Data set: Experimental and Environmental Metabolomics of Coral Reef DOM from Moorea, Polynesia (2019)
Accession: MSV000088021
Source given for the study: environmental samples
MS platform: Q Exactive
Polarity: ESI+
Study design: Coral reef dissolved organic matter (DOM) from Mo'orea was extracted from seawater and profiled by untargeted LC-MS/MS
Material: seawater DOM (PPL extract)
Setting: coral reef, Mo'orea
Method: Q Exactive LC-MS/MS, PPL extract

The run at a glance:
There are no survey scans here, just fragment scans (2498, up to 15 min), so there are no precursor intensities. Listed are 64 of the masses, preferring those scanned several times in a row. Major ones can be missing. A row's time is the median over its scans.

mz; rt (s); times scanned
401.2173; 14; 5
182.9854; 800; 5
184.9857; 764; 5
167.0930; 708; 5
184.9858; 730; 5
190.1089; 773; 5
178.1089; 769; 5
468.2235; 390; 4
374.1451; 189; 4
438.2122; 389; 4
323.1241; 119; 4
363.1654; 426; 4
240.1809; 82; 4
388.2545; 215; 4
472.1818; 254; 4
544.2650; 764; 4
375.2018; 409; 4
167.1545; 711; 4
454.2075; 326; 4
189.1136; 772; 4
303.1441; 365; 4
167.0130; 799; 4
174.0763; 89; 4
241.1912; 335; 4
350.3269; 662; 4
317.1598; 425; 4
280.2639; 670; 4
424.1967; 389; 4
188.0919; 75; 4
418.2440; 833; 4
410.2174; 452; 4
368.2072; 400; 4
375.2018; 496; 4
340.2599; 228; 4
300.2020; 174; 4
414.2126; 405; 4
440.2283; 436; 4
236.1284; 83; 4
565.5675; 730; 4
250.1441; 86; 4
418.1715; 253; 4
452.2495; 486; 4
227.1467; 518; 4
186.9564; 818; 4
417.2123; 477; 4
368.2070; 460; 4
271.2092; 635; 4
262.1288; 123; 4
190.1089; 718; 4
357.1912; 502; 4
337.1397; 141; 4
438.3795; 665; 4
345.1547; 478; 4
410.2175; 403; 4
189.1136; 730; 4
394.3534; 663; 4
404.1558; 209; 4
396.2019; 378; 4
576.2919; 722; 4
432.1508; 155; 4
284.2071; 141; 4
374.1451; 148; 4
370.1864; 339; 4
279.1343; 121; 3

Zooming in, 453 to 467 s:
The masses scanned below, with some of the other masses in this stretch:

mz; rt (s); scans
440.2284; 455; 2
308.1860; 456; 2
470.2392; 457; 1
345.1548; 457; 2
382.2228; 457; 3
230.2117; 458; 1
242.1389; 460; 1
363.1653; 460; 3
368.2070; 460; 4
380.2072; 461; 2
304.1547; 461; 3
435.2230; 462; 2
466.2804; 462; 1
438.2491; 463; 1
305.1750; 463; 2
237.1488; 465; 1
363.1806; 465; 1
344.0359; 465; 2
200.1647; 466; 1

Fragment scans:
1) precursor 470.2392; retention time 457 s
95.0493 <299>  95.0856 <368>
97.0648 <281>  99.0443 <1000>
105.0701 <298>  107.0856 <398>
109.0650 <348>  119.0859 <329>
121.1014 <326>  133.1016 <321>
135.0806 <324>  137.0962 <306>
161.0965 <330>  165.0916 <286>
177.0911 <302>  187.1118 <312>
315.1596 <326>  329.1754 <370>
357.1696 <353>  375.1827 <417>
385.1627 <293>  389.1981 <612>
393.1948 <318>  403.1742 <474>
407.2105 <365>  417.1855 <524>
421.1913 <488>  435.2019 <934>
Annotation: Ion C23H36NO9+, likely [M+NH4]+ of C23H32O9; structure open. Estimated probability 0.98.
Peak formulas, by exact mass:
m/z 95.0493 C6H7O+
m/z 95.0856 C7H11+
m/z 97.0648 C6H9O+
m/z 99.0443 C5H7O2+
m/z 105.0701 C8H9+
m/z 107.0856 C8H11+
m/z 109.0650 C7H9O+
m/z 119.0859 C9H11+
m/z 121.1014 C9H13+
m/z 133.1016 C10H13+
m/z 135.0806 C9H11O+
m/z 137.0962 C9H13O+
m/z 161.0965 C11H13O+
m/z 165.0916 C10H13O2+
m/z 177.0911 C11H13O2+
m/z 187.1118 C13H15O+
m/z 329.1754 C20H25O4+
m/z 357.1696 C21H25O5+
m/z 435.2019 C23H31O8+

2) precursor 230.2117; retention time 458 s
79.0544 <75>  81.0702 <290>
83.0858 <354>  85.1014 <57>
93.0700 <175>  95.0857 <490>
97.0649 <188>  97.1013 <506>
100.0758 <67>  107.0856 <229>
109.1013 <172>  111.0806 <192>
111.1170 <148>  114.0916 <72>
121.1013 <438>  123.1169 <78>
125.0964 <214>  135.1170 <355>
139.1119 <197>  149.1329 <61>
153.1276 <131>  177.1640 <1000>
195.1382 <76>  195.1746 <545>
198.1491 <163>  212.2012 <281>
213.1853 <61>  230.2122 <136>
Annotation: The ion is C13H28NO2+. Estimated probability 0.99. Class: Fatty Acyls.
Peak formulas, by exact mass:
m/z 79.0544 C6H7+
m/z 81.0702 C6H9+
m/z 83.0858 C6H11+
m/z 85.1014 C6H13+
m/z 93.0700 C7H9+
m/z 95.0857 C7H11+
m/z 97.0649 C6H9O+
m/z 97.1013 C7H13+
m/z 100.0758 C5H10NO+
m/z 107.0856 C8H11+
m/z 109.1013 C8H13+
m/z 111.0806 C7H11O+
m/z 111.1170 C8H15+
m/z 114.0916 C6H12NO+
m/z 121.1013 C9H13+
m/z 123.1169 C9H15+
m/z 125.0964 C8H13O+
m/z 135.1170 C10H15+
m/z 149.1329 C11H17+
m/z 153.1276 C10H17O+
m/z 177.1640 C13H21+
m/z 195.1746 C13H23O+
m/z 212.2012 C13H26NO+
m/z 213.1853 C13H25O2+
m/z 230.2122 precursor

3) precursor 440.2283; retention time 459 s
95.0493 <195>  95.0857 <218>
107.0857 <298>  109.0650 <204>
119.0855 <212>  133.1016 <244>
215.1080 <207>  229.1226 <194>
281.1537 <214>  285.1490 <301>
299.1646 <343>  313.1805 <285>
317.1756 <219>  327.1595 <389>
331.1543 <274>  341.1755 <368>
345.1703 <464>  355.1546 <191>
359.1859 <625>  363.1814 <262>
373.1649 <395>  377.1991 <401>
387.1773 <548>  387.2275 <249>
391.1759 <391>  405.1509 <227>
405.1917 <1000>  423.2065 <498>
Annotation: Ion C22H34NO8+, likely [M+NH4]+ of C22H30O8; structure open. Estimated probability 0.96.
Peak formulas, by exact mass:
m/z 95.0493 C6H7O+
m/z 95.0857 C7H11+
m/z 107.0857 C8H11+
m/z 109.0650 C7H9O+
m/z 119.0855 C9H11+
m/z 133.1016 C10H13+
m/z 229.1226 C15H17O2+
m/z 281.1537 C19H21O2+
m/z 299.1646 C19H23O3+
m/z 313.1805 C20H25O3+
m/z 317.1756 C19H25O4+
m/z 327.1595 C20H23O4+
m/z 331.1543 C19H23O5+
m/z 341.1755 C21H25O4+
m/z 345.1703 C20H25O5+
m/z 355.1546 C21H23O5+
m/z 359.1859 C21H27O5+
m/z 363.1814 C20H27O6+
m/z 373.1649 C21H25O6+
m/z 391.1759 C21H27O7+
m/z 405.1917 C22H29O7+

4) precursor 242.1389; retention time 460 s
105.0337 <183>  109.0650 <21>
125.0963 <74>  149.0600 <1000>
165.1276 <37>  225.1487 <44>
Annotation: The ion is C12H20NO4+. Estimated probability 1.00.
Peak formulas, by exact mass:
m/z 105.0337 C7H5O+
m/z 125.0963 C8H13O+
m/z 149.0600 C9H9O2+

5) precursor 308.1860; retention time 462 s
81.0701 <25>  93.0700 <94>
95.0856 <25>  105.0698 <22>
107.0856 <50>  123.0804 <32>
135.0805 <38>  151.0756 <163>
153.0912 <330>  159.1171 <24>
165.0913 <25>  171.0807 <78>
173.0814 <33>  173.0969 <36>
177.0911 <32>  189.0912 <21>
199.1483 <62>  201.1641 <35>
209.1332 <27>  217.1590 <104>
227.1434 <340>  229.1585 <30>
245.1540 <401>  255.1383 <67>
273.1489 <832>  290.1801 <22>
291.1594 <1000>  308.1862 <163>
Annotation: Ion C17H26NO4+, likely [M+NH4]+ of C17H22O4; structure open. Estimated probability 0.99.
Peak formulas, by exact mass:
m/z 93.0700 C7H9+
m/z 107.0856 C8H11+
m/z 151.0756 C9H11O2+
m/z 153.0912 C9H13O2+
m/z 199.1483 C15H19+
m/z 217.1590 C15H21O+
m/z 227.1434 C16H19O+
m/z 245.1540 C16H21O2+
m/z 255.1383 C17H19O2+
m/z 273.1489 C17H21O3+
m/z 291.1594 C17H23O4+
m/z 308.1862 precursor

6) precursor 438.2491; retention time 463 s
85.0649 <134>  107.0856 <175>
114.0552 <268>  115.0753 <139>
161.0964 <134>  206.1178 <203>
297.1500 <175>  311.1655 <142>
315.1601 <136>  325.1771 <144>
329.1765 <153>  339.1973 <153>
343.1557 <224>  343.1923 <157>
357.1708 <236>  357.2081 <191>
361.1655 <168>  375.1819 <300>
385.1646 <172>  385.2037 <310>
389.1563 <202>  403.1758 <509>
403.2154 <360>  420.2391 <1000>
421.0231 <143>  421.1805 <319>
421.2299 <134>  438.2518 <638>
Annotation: The ion is C23H36NO7+. Estimated probability 0.96.
Peak formulas, by exact mass:
m/z 85.0649 C5H9O+
m/z 107.0856 C8H11+
m/z 115.0753 C6H11O2+
m/z 161.0964 C11H13O+
m/z 206.1178 C12H16NO2+
m/z 311.1655 C20H23O3+
m/z 357.1708 C21H25O5+
m/z 361.1655 C20H25O6+
m/z 375.1819 C21H27O6+
m/z 420.2391 C23H34NO6+
m/z 438.2518 precursor

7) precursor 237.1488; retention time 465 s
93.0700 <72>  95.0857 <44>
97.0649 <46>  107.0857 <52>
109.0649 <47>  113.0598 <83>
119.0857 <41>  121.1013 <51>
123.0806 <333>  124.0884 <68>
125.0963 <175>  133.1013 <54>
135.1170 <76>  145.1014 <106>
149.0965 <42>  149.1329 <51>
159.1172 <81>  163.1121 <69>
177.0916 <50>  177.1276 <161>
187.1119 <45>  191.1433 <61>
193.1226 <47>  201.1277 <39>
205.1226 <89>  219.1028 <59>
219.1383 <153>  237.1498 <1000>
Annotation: Ion C14H21O3+, likely [M+H]+ of C14H20O3; structure open. Estimated probability 0.98.
Peak formulas, by exact mass:
m/z 93.0700 C7H9+
m/z 95.0857 C7H11+
m/z 97.0649 C6H9O+
m/z 107.0857 C8H11+
m/z 109.0649 C7H9O+
m/z 113.0598 C6H9O2+
m/z 119.0857 C9H11+
m/z 121.1013 C9H13+
m/z 123.0806 C8H11O+
m/z 125.0963 C8H13O+
m/z 133.1013 C10H13+
m/z 135.1170 C10H15+
m/z 145.1014 C11H13+
m/z 149.0965 C10H13O+
m/z 149.1329 C11H17+
m/z 159.1172 C12H15+
m/z 163.1121 C11H15O+
m/z 177.0916 C11H13O2+
m/z 177.1276 C12H17O+
m/z 187.1119 C13H15O+
m/z 191.1433 C13H19O+
m/z 193.1226 C12H17O2+
m/z 201.1277 C14H17O+
m/z 205.1226 C13H17O2+
m/z 219.1383 C14H19O2+
m/z 237.1498 precursor

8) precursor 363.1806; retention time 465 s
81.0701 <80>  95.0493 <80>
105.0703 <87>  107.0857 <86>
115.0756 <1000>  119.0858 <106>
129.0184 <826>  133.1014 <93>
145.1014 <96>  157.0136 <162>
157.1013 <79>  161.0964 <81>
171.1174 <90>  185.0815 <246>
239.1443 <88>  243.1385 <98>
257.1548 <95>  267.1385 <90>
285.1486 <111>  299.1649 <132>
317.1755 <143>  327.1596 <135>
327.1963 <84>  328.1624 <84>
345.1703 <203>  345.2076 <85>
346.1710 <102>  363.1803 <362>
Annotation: The ion is C20H27O6+. Estimated probability 1.00.
Peak formulas, by exact mass:
m/z 81.0701 C6H9+
m/z 95.0493 C6H7O+
m/z 105.0703 C8H9+
m/z 107.0857 C8H11+
m/z 115.0756 C6H11O2+
m/z 119.0858 C9H11+
m/z 129.0184 C5H5O4+
m/z 133.1014 C10H13+
m/z 145.1014 C11H13+
m/z 157.0136 C6H5O5+
m/z 157.1013 C12H13+
m/z 161.0964 C11H13O+
m/z 171.1174 C13H15+
m/z 185.0815 C9H13O4+
m/z 239.1443 C17H19O+
m/z 243.1385 C16H19O2+
m/z 257.1548 C17H21O2+
m/z 267.1385 C18H19O2+
m/z 285.1486 C18H21O3+
m/z 299.1649 C19H23O3+
m/z 317.1755 C19H25O4+
m/z 327.1596 C20H23O4+
m/z 345.1703 C20H25O5+
m/z 363.1803 precursor

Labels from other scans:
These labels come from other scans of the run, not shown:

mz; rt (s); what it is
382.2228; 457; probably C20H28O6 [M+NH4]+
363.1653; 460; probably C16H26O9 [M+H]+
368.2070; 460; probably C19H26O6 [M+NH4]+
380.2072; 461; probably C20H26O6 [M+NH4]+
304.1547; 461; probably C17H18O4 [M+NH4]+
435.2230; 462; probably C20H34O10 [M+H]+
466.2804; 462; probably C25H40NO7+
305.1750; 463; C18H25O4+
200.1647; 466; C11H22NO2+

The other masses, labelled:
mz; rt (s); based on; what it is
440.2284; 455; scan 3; probably C22H30O8 [M+NH4]+
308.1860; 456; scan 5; probably C17H22O4 [M+NH4]+
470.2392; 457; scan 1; probably C23H32O9 [M+NH4]+
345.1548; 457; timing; probably [M+H-H2O]+ of the molecule that gives 363.1653 (C16H26O9)
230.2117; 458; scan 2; C13H28NO2+
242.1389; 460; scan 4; C12H20NO4+
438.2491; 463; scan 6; C23H36NO7+
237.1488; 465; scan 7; probably C14H20O3 [M+H]+
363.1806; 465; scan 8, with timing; probably [M+H]+ of the molecule that gives 380.2072 (C20H26O6)
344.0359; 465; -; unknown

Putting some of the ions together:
- At 460 s, 2 masses probably come from one molecule, C16H26O9: 363.1653 [M+H]+ and 345.1548 [M+H-H2O]+.
- At 461 s, 2 masses probably come from one molecule, C20H26O6: 380.2072 [M+NH4]+ and 363.1806 [M+H]+.